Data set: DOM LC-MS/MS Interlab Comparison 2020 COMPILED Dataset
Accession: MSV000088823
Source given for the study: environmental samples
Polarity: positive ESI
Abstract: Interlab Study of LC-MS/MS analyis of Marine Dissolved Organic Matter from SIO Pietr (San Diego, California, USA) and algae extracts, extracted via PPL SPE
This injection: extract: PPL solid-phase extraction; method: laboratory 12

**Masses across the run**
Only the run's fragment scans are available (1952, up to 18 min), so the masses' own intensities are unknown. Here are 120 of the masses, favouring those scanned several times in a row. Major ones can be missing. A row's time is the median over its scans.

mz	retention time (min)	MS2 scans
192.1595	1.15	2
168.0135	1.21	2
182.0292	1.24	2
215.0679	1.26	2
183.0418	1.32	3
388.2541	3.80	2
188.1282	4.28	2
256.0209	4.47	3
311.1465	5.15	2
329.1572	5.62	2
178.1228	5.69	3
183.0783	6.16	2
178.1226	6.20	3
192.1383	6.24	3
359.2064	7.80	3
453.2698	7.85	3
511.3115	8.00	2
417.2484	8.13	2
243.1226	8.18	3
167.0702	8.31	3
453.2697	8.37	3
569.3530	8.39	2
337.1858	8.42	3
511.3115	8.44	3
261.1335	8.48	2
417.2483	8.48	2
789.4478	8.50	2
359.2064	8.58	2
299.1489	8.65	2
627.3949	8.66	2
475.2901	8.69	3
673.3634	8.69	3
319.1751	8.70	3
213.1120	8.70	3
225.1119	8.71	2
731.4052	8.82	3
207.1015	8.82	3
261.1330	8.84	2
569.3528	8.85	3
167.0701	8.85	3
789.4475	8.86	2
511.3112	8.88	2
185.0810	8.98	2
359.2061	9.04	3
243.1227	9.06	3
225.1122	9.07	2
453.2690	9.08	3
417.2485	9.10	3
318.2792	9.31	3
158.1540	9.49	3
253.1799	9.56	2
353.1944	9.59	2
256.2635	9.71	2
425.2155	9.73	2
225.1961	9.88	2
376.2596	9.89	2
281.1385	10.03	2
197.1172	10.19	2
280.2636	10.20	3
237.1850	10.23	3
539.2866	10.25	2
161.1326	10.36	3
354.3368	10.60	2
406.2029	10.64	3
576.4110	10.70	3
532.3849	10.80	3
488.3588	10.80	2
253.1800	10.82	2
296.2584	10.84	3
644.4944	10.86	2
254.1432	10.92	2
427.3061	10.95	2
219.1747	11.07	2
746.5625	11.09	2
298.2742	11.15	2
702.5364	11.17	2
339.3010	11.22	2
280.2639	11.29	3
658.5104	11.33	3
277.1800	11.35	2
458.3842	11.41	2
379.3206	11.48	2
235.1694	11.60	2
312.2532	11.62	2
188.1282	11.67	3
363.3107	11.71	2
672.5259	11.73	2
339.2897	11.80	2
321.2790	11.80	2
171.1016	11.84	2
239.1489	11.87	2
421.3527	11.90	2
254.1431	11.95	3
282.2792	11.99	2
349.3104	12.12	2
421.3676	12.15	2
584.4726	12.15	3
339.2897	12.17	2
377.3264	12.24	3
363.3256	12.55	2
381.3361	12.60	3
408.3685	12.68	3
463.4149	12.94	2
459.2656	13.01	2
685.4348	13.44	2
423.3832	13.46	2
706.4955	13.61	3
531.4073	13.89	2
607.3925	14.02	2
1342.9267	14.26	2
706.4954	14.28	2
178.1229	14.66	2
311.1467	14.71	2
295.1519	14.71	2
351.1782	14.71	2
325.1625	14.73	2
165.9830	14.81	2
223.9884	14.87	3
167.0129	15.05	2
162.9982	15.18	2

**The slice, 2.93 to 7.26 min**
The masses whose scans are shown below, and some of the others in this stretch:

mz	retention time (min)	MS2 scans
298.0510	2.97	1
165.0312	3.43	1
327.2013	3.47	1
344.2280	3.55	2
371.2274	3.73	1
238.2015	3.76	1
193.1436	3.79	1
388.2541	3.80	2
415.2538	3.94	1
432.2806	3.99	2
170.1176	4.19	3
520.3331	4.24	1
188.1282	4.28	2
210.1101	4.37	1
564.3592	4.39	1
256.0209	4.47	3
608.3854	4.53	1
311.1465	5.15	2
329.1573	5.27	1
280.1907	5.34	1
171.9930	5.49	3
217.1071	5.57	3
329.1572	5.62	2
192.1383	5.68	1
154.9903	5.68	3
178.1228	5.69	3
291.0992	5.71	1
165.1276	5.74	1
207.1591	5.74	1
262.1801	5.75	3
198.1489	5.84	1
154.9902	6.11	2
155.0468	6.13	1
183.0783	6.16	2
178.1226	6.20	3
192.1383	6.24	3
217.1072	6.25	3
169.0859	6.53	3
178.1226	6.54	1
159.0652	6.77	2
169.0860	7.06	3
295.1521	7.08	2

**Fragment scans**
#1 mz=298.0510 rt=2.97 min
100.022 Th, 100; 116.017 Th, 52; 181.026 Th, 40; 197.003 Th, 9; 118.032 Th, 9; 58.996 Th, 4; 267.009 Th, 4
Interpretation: Tentative formulas, best first: C11H12N3O5S+ 0.26; C14H13NNaO3S+ 0.08.

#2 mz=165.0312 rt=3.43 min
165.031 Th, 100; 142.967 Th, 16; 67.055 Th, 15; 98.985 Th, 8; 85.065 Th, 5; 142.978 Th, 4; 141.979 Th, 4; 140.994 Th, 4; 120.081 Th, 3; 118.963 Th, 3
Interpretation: Neutral losses: HPO3 to 85.065, H3PO4 to 67.055. Small ions: 67.055 C5H7+.

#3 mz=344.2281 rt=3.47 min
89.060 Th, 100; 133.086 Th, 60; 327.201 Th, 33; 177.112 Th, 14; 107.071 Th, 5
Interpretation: heptaethylene glycol, OCCOCCOCCOCCOCCOCCOCCO; C14H30O8, [M+NH4]+. No standard was run.
Fragment ions: m/z 89.060 C4H9O2+ | m/z 107.071 C4H11O3+ | m/z 133.086 C6H13O3+ | m/z 177.112 C8H17O4+ | m/z 327.201 C14H31O8+
Chance of each structure for C14H30O8 [M+NH4]+: heptaethylene glycol, OCCOCCOCCOCCOCCOCCOCCO, p=0.96 | not listed, p=0.04

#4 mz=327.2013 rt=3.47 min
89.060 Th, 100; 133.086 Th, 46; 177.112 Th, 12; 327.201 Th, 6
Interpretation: Comes out with scan 3, and the two masses fit one molecule, C14H30O8, as [M+NH4]+ there and [M+H]+ here. heptaethylene glycol, OCCOCCOCCOCCOCCOCCOCCO; C14H30O8, [M+H]+. No standard was run.
Fragment ions: m/z 89.060 C4H9O2+ | m/z 133.086 C6H13O3+ | m/z 177.112 C8H17O4+ | m/z 327.201 C14H31O8+ precursor
Chance of each structure for C14H30O8 [M+H]+: heptaethylene glycol, OCCOCCOCCOCCOCCOCCOCCO, p=0.99 | not listed, p=0.01

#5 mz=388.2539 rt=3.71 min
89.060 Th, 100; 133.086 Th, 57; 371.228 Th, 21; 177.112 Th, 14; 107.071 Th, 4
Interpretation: Octaethylene glycol, OCCOCCOCCOCCOCCOCCOCCOCCO; C16H34O9, [M+NH4]+. No standard was run.
Fragment ions: m/z 89.060 C4H9O2+ | m/z 107.071 C4H11O3+ | m/z 133.086 C6H13O3+ | m/z 177.112 C8H17O4+ | m/z 371.228 C16H35O9+
Chance of each structure for C16H34O9 [M+NH4]+: Octaethylene glycol, OCCOCCOCCOCCOCCOCCOCCOCCO, p=0.90 | not listed, p=0.10

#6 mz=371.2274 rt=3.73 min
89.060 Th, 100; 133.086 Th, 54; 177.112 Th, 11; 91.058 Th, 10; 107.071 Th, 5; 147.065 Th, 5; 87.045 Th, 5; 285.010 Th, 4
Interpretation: Elutes with scan 5, and the two masses fit one molecule, C16H34O9, as [M+NH4]+ there and [M+H]+ here. Octaethylene glycol, OCCOCCOCCOCCOCCOCCOCCOCCO; C16H34O9, [M+H]+. No standard was run.
Fragment ions: m/z 87.045 C4H7O2+ | m/z 89.060 C4H9O2+ | m/z 107.071 C4H11O3+ | m/z 133.086 C6H13O3+ | m/z 147.065 C6H11O4+ | m/z 177.112 C8H17O4+
Chance of each structure for C16H34O9 [M+H]+: Octaethylene glycol, OCCOCCOCCOCCOCCOCCOCCOCCO, p=0.91 | not listed, p=0.09

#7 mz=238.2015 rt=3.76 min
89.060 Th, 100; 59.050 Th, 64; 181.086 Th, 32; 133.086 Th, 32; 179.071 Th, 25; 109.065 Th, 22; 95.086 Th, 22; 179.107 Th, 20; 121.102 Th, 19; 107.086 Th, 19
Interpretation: No annotation.

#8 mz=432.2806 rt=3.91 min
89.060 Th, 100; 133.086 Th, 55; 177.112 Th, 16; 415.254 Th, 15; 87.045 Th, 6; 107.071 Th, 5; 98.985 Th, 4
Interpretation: Likely Nonaethylene glycol, OCCOCCOCCOCCOCCOCCOCCOCCOCCO (C18H38O10, [M+NH4]+).
Fragment ions: m/z 87.045 C4H7O2+ | m/z 89.060 C4H9O2+ | m/z 107.071 C4H11O3+ | m/z 133.086 C6H13O3+ | m/z 177.112 C8H17O4+ | m/z 415.254 C18H39O10+
Chance of each structure for C18H38O10 [M+NH4]+: Nonaethylene glycol, OCCOCCOCCOCCOCCOCCOCCOCCOCCO, p=0.88 | not listed, p=0.12

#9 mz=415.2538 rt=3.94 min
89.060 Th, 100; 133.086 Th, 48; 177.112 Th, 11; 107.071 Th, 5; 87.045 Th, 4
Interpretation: Comes out with scan 8, and together they fit one molecule, C18H38O10, as [M+NH4]+ there and [M+H]+ here. C18H38O10, [M+H]+: Nonaethylene glycol or an isomer (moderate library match). OCCOCCOCCOCCOCCOCCOCCOCCOCCO.
Fragment ions: m/z 87.045 C4H7O2+ | m/z 89.060 C4H9O2+ | m/z 107.071 C4H11O3+ | m/z 133.086 C6H13O3+ | m/z 177.112 C8H17O4+

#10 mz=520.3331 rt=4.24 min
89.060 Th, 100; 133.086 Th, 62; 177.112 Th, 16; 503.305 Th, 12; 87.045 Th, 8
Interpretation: [M+NH4]+, C22H46O12, OCCOCCOCCOCCOCCOCCOCCOCCOCCOCCOCCO, undecaethylene glycol [level 2] Regioisomers cannot be ruled out by MS2.
Fragment ions: m/z 87.045 C4H7O2+ | m/z 89.060 C4H9O2+ | m/z 133.086 C6H13O3+ | m/z 177.112 C8H17O4+ | m/z 503.305 C22H47O12+

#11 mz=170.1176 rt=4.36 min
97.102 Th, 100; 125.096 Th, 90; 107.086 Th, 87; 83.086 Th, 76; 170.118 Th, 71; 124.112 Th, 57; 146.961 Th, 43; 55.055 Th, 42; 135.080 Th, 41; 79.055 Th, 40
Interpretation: Ion formula C9H16NO2+; adduct and structure open.
Fragment ions: m/z 55.055 C4H7+ | m/z 79.055 C6H7+ | m/z 83.086 C6H11+ | m/z 97.102 C7H13+ | m/z 107.086 C8H11+ | m/z 124.112 C8H14N+ | m/z 135.080 C9H11O+ | m/z 170.118 C9H16NO2+ precursor

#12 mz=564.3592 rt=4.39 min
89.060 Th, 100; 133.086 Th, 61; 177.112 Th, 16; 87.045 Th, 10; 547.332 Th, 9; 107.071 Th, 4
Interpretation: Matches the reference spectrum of dodecaethylene glycol. Formula C24H50O13, ion [M+NH4]+, structure OCCOCCOCCOCCOCCOCCOCCOCCOCCOCCOCCOCCO.
Fragment ions: m/z 87.045 C4H7O2+ | m/z 89.060 C4H9O2+ | m/z 133.086 C6H13O3+ | m/z 177.112 C8H17O4+ | m/z 547.332 C24H51O13+

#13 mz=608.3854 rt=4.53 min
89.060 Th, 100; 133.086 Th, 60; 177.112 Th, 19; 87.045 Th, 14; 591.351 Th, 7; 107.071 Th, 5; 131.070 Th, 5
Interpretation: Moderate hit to HO-PEG13-OH, O(CCOCCO)CCOCCOCCOCCOCCOCCOCCOCCOCCOCCOCCO; C26H54O14 as [M+NH4]+. The formula is firmer than the structure.
Fragment ions: m/z 87.045 C4H7O2+ | m/z 89.060 C4H9O2+ | m/z 133.086 C6H13O3+ | m/z 177.112 C8H17O4+

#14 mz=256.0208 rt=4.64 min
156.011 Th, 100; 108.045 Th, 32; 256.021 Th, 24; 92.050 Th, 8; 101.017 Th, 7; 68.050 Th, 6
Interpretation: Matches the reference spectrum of Sulfathiazole. Formula C9H9N3O2S2, ion [M+H]+, structure Nc1ccc(S(=O)(=O)Nc2nccs2)cc1.
Fragment ions: m/z 92.050 C6H6N+ | m/z 101.017 C3H5N2S+ | m/z 108.045 C6H6NO+ | m/z 156.011 C6H6NO2S+ | m/z 256.021 C9H10N3O2S2+ precursor

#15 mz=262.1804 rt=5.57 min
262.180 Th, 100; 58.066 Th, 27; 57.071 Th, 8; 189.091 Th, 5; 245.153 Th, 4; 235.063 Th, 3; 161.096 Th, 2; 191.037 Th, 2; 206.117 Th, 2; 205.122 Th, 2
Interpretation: Ion formula C16H24NO2+; adduct and structure open.
Fragment ions: m/z 57.071 C4H9+ | m/z 58.066 C3H8N+ | m/z 161.096 C11H13O+ | m/z 189.091 C12H13O2+ | m/z 205.122 C13H17O2+ | m/z 206.117 C12H16NO2+ | m/z 245.153 C16H21O2+ | m/z 262.180 C16H24NO2+ precursor

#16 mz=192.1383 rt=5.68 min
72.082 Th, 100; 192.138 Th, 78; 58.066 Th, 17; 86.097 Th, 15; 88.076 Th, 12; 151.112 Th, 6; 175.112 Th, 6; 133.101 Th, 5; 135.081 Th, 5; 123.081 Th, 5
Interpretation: Ion formula C12H18NO+; adduct and structure open.
Fragment ions: m/z 58.066 C3H8N+ | m/z 72.082 C4H10N+ | m/z 86.097 C5H12N+ | m/z 88.076 C4H10NO+ | m/z 133.101 C10H13+ | m/z 135.081 C9H11O+ | m/z 151.112 C10H15O+ | m/z 175.112 C12H15O+ | m/z 192.138 C12H18NO+ precursor

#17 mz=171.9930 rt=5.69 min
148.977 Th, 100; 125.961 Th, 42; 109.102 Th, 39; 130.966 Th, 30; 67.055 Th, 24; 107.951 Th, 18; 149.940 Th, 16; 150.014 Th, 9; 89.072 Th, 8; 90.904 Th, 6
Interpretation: Likely inorganic or metal-containing ion.

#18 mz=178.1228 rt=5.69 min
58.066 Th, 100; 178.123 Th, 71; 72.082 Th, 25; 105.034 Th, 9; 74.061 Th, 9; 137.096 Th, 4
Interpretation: Ion C11H16NO+, likely [M+H]+ of C11H15NO; structure open.
Fragment ions: m/z 58.066 C3H8N+ | m/z 72.082 C4H10N+ | m/z 74.061 C3H8NO+ | m/z 105.034 C7H5O+ | m/z 178.123 C11H16NO+ precursor

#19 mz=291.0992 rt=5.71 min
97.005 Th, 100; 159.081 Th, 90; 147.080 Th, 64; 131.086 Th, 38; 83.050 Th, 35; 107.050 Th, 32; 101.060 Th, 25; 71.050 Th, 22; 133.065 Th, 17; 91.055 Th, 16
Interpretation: Tentative formulas, best first: C14H15N2O5+ 0.20.

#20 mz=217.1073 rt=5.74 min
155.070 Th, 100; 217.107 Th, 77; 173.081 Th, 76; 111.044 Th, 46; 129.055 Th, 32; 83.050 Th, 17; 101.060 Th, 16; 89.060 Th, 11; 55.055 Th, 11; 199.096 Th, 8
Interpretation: Tentatively Lactone G (AA-DEG), O=C1CCCCC(=O)OCCOCCO1 or a related isomer (C10H16O5, [M+H]+).
Fragment ions: m/z 55.055 C4H7+ | m/z 83.050 C5H7O+ | m/z 89.060 C4H9O2+ | m/z 101.060 C5H9O2+ | m/z 111.044 C6H7O2+ | m/z 129.055 C6H9O3+ | m/z 155.070 C8H11O3+ | m/z 173.081 C8H13O4+ | m/z 199.096 C10H15O4+ | m/z 217.107 C10H17O5+ precursor
Chance of each structure for C10H16O5 [M+H]+: Lactone G (AA-DEG), O=C1CCCCC(=O)OCCOCCO1, p=0.41 | not listed, p=0.59

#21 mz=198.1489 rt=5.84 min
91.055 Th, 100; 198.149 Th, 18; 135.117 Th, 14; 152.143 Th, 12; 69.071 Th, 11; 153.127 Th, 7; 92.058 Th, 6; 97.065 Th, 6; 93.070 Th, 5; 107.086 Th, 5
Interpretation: Ion formula C11H20NO2+; adduct and structure open.
Fragment ions: m/z 69.071 C5H9+ | m/z 91.055 C7H7+ | m/z 93.070 C7H9+ | m/z 97.065 C6H9O+ | m/z 107.086 C8H11+ | m/z 152.143 C10H18N+ | m/z 153.127 C10H17O+ | m/z 198.149 C11H20NO2+ precursor

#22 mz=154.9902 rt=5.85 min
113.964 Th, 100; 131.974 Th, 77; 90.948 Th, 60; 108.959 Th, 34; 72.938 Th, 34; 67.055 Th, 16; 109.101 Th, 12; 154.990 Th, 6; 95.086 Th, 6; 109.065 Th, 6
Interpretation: Likely inorganic or metal-containing ion.

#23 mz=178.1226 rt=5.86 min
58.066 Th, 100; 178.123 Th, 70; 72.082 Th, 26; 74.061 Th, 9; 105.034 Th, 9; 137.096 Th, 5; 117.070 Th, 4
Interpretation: Ion C11H16NO+, likely [M+H]+ of C11H15NO; structure open.
Fragment ions: m/z 58.066 C3H8N+ | m/z 72.082 C4H10N+ | m/z 74.061 C3H8NO+ | m/z 105.034 C7H5O+ | m/z 117.070 C9H9+ | m/z 178.123 C11H16NO+ precursor
Chance of each structure for C11H15NO [M+H]+: 3-(dimethylamino)-1-phenylpropan-1-one, CN(C)CCC(=O)c1ccccc1, p=0.46 | Oc1ccc(CCCN2CC2)cc1 (in silico), p=0.06 | not listed, p=0.48

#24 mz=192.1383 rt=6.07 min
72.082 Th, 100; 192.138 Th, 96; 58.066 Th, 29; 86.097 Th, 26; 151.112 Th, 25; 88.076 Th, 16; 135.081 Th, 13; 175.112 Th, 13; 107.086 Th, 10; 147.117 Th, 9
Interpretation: Ion formula C12H18NO+; adduct and structure open.
Fragment ions: m/z 58.066 C3H8N+ | m/z 72.082 C4H10N+ | m/z 86.097 C5H12N+ | m/z 88.076 C4H10NO+ | m/z 107.086 C8H11+ | m/z 135.081 C9H11O+ | m/z 147.117 C11H15+ | m/z 151.112 C10H15O+ | m/z 175.112 C12H15O+ | m/z 192.138 C12H18NO+ precursor

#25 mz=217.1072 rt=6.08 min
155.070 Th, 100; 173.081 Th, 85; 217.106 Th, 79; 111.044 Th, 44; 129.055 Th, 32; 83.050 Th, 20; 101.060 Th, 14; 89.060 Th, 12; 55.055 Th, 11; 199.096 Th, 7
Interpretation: Tentatively Lactone G (AA-DEG), O=C1CCCCC(=O)OCCOCCO1 or a related isomer (C10H16O5, [M+H]+).
Fragment ions: m/z 55.055 C4H7+ | m/z 83.050 C5H7O+ | m/z 89.060 C4H9O2+ | m/z 101.060 C5H9O2+ | m/z 111.044 C6H7O2+ | m/z 129.055 C6H9O3+ | m/z 155.070 C8H11O3+ | m/z 173.081 C8H13O4+ | m/z 199.096 C10H15O4+ | m/z 217.106 C10H17O5+ precursor
Chance of each structure for C10H16O5 [M+H]+: Lactone G (AA-DEG), O=C1CCCCC(=O)OCCOCCO1, p=0.41 | not listed, p=0.59

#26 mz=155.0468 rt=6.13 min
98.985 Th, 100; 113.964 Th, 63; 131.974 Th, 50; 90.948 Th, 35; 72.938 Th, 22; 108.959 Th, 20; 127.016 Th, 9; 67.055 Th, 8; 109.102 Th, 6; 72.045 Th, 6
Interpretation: Ion formula probably C4H12O4P+. Possibly formed in the source. Some main peaks are unassigned, so the spectrum may be mixed.

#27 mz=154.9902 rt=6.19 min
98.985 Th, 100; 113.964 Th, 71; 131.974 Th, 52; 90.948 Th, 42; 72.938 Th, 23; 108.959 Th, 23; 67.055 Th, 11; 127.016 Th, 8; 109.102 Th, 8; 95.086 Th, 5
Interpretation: Likely inorganic or metal-containing ion.

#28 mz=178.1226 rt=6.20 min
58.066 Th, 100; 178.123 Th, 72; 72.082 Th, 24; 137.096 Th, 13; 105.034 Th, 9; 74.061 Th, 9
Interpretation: Ion C11H16NO+, likely [M+H]+ of C11H15NO; structure open.
Fragment ions: m/z 58.066 C3H8N+ | m/z 72.082 C4H10N+ | m/z 74.061 C3H8NO+ | m/z 105.034 C7H5O+ | m/z 178.123 C11H16NO+ precursor
Chance of each structure for C11H15NO [M+H]+: 3-(dimethylamino)-1-phenylpropan-1-one, CN(C)CCC(=O)c1ccccc1, p=0.07 | Phenmetrazine, CC1NCCOC1c1ccccc1, p=0.06 | not listed, p=0.87

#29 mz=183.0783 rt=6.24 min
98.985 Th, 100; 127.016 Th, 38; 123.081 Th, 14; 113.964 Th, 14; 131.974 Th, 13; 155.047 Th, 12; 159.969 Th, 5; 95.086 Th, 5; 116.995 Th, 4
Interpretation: Triethyl phosphate, CCOP(=O)(OCC)OCC; C6H15O4P, [M+H]+. No standard was run.
Fragment ions: m/z 98.985 H4O4P+ | m/z 127.016 C2H8O4P+ | m/z 155.047 C4H12O4P+
Chance of each structure for C6H15O4P [M+H]+: Triethyl phosphate, CCOP(=O)(OCC)OCC, p=0.96 | not listed, p=0.04

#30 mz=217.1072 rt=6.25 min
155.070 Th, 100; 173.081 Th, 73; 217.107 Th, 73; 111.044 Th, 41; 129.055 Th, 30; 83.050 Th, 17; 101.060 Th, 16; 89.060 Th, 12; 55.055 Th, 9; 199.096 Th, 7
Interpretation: Tentatively Lactone G (AA-DEG), O=C1CCCCC(=O)OCCOCCO1 or a related isomer (C10H16O5, [M+H]+).
Fragment ions: m/z 55.055 C4H7+ | m/z 83.050 C5H7O+ | m/z 89.060 C4H9O2+ | m/z 101.060 C5H9O2+ | m/z 111.044 C6H7O2+ | m/z 129.055 C6H9O3+ | m/z 155.070 C8H11O3+ | m/z 173.081 C8H13O4+ | m/z 199.096 C10H15O4+ | m/z 217.107 C10H17O5+ precursor
Chance of each structure for C10H16O5 [M+H]+: Lactone G (AA-DEG), O=C1CCCCC(=O)OCCOCCO1, p=0.41 | not listed, p=0.59

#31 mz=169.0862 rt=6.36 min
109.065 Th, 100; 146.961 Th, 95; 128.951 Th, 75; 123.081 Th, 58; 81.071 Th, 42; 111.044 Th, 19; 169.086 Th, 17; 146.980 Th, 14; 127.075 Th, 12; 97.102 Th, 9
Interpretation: Ion formula C9H13O3+; adduct and structure open.
Fragment ions: m/z 81.071 C6H9+ | m/z 97.102 C7H13+ | m/z 109.065 C7H9O+ | m/z 111.044 C6H7O2+ | m/z 127.075 C7H11O2+ | m/z 169.086 C9H13O3+ precursor
Chance of each structure for C9H12O3 [M+H]+: 3-methyl-2-(3-oxobutyl)-2H-furan-5-one, CC(=O)CCC1OC(=O)C=C1C, p=0.16 | CC(=O)CCC1=C(C)COC1=O (in silico), p=0.04 | 3,5-dimethyl-5-(2-oxopropyl)furan-2-one, CC(=O)CC1(C)C=C(C)C(=O)O1, p=0.03 | not listed, p=0.77

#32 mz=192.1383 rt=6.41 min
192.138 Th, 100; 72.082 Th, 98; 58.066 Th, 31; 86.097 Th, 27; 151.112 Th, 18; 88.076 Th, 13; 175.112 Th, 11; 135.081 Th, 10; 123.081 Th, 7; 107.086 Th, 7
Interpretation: Ion formula C12H18NO+; adduct and structure open.
Fragment ions: m/z 58.066 C3H8N+ | m/z 72.082 C4H10N+ | m/z 86.097 C5H12N+ | m/z 88.076 C4H10NO+ | m/z 107.086 C8H11+ | m/z 135.081 C9H11O+ | m/z 151.112 C10H15O+ | m/z 175.112 C12H15O+ | m/z 192.138 C12H18NO+ precursor

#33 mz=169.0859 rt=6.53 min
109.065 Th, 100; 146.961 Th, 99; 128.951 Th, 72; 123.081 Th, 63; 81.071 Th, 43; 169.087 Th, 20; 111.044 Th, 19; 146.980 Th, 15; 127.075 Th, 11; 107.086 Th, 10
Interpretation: Ion formula C9H13O3+; adduct and structure open.
Fragment ions: m/z 81.071 C6H9+ | m/z 107.086 C8H11+ | m/z 109.065 C7H9O+ | m/z 111.044 C6H7O2+ | m/z 127.075 C7H11O2+ | m/z 169.087 C9H13O3+ precursor
Chance of each structure for C9H12O3 [M+H]+: 3-methyl-2-(3-oxobutyl)-2H-furan-5-one, CC(=O)CCC1OC(=O)C=C1C, p=0.16 | CC(=O)CCC1=C(C)COC1=O (in silico), p=0.04 | 3,5-dimethyl-5-(2-oxopropyl)furan-2-one, CC(=O)CC1(C)C=C(C)C(=O)O1, p=0.03 | not listed, p=0.77

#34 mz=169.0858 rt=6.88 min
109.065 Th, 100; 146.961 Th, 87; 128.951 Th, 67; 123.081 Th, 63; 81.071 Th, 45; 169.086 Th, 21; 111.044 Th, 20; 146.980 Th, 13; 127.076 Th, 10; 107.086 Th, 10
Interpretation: Ion formula C9H13O3+; adduct and structure open.
Fragment ions: m/z 81.071 C6H9+ | m/z 107.086 C8H11+ | m/z 109.065 C7H9O+ | m/z 111.044 C6H7O2+ | m/z 127.076 C7H11O2+ | m/z 169.086 C9H13O3+ precursor
Chance of each structure for C9H12O3 [M+H]+: 3-methyl-2-(3-oxobutyl)-2H-furan-5-one, CC(=O)CCC1OC(=O)C=C1C, p=0.16 | CC(=O)CCC1=C(C)COC1=O (in silico), p=0.04 | 3,5-dimethyl-5-(2-oxopropyl)furan-2-one, CC(=O)CC1(C)C=C(C)C(=O)O1, p=0.03 | not listed, p=0.77

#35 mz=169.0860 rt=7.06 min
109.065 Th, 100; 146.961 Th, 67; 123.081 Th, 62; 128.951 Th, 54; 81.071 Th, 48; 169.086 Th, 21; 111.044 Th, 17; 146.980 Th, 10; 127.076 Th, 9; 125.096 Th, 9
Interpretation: Ion formula C9H13O3+; adduct and structure open.
Fragment ions: m/z 81.071 C6H9+ | m/z 109.065 C7H9O+ | m/z 111.044 C6H7O2+ | m/z 127.076 C7H11O2+ | m/z 169.086 C9H13O3+ precursor
Chance of each structure for C9H12O3 [M+H]+: 3-methyl-2-(3-oxobutyl)-2H-furan-5-one, CC(=O)CCC1OC(=O)C=C1C, p=0.16 | CC(=O)CCC1=C(C)COC1=O (in silico), p=0.04 | 3,5-dimethyl-5-(2-oxopropyl)furan-2-one, CC(=O)CC1(C)C=C(C)C(=O)O1, p=0.03 | not listed, p=0.77

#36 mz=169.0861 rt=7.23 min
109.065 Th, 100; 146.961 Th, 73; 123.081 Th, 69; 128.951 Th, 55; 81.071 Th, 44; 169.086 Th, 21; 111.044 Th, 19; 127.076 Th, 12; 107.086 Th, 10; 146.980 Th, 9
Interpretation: Ion formula C9H13O3+; adduct and structure open.
Fragment ions: m/z 81.071 C6H9+ | m/z 107.086 C8H11+ | m/z 109.065 C7H9O+ | m/z 111.044 C6H7O2+ | m/z 127.076 C7H11O2+ | m/z 169.086 C9H13O3+ precursor
Chance of each structure for C9H12O3 [M+H]+: 3-methyl-2-(3-oxobutyl)-2H-furan-5-one, CC(=O)CCC1OC(=O)C=C1C, p=0.16 | CC(=O)CCC1=C(C)COC1=O (in silico), p=0.04 | 3,5-dimethyl-5-(2-oxopropyl)furan-2-one, CC(=O)CC1(C)C=C(C)C(=O)O1, p=0.03 | not listed, p=0.77

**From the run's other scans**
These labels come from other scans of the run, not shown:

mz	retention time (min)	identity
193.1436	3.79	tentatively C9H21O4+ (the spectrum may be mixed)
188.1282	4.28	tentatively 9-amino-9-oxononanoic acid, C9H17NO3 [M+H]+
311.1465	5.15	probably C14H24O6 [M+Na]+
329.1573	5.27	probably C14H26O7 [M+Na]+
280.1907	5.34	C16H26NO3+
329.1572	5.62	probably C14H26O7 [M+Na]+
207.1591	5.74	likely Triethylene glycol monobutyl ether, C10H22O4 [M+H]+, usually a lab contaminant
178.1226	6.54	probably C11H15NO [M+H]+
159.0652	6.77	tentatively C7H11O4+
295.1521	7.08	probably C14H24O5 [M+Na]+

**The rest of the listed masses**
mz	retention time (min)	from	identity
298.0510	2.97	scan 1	unassigned
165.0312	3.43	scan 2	unassigned
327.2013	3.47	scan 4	heptaethylene glycol, C14H30O8 [M+H]+, usually a lab contaminant
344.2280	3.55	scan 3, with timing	probably [M+NH4]+ of the molecule that gives 327.2013 (heptaethylene glycol), usually a lab contaminant
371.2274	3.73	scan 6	Octaethylene glycol, C16H34O9 [M+H]+, usually a lab contaminant
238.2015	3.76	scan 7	unassigned
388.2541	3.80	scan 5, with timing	probably [M+NH4]+ of the molecule that gives 371.2274 (Octaethylene glycol), usually a lab contaminant
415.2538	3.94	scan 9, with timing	probably [M+H]+ of the molecule that gives 432.2806 (likely Nonaethylene glycol), usually a lab contaminant
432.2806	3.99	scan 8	likely Nonaethylene glycol, C18H38O10 [M+NH4]+, usually a lab contaminant
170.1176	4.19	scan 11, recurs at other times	C9H16NO2+ (perhaps background, or a peak's tail)
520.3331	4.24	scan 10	putatively undecaethylene glycol, C22H46O12 [M+NH4]+, usually a lab contaminant
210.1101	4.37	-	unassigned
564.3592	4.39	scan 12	putatively dodecaethylene glycol, C24H50O13 [M+NH4]+, usually a lab contaminant
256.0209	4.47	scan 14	putatively Sulfathiazole, C9H9N3O2S2 [M+H]+, often an added standard
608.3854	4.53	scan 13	tentatively HO-PEG13-OH or an isomer, C26H54O14 [M+NH4]+, usually a lab contaminant
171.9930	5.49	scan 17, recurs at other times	probably an inorganic or metal-containing ion (perhaps background, or a peak's tail)
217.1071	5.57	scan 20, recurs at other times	tentatively Lactone G (AA-DEG) or an isomer, C10H16O5 [M+H]+, usually a lab contaminant (perhaps background, or a peak's tail)
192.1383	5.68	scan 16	C12H18NO+
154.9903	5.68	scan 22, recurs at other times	probably an inorganic or metal-containing ion (perhaps background, or a peak's tail)
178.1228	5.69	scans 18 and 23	probably C11H15NO [M+H]+
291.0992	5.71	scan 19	unassigned
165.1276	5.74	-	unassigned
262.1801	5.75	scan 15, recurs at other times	C16H24NO2+ (perhaps background, or a peak's tail)
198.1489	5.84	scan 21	C11H20NO2+
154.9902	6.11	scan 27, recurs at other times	probably an inorganic or metal-containing ion (perhaps background, or a peak's tail)
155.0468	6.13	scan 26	tentatively C4H12O4P+ (the spectrum may be mixed)
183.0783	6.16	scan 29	Triethyl phosphate, C6H15O4P [M+H]+, usually a lab contaminant
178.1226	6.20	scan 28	probably C11H15NO [M+H]+
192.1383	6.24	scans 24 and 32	C12H18NO+
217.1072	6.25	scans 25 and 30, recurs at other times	tentatively Lactone G (AA-DEG) or an isomer, C10H16O5 [M+H]+, usually a lab contaminant (perhaps background, or a peak's tail)
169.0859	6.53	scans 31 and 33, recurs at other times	C9H13O3+ (perhaps background, or a peak's tail)
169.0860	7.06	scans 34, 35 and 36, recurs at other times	C9H13O3+ (perhaps background, or a peak's tail)

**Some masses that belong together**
- At 3.47 min, 2 masses probably come from one molecule, heptaethylene glycol (C14H30O8), usually a lab contaminant: 327.2013 [M+H]+ and 344.2280 [M+NH4]+.
- At 3.73 min, 2 masses probably come from one molecule, Octaethylene glycol (C16H34O9), usually a lab contaminant: 371.2274 [M+H]+ and 388.2541 [M+NH4]+.
- At 3.99 min, 2 masses probably come from one molecule, likely Nonaethylene glycol (C18H38O10), usually a lab contaminant: 432.2806 [M+NH4]+ and 415.2538 [M+H]+.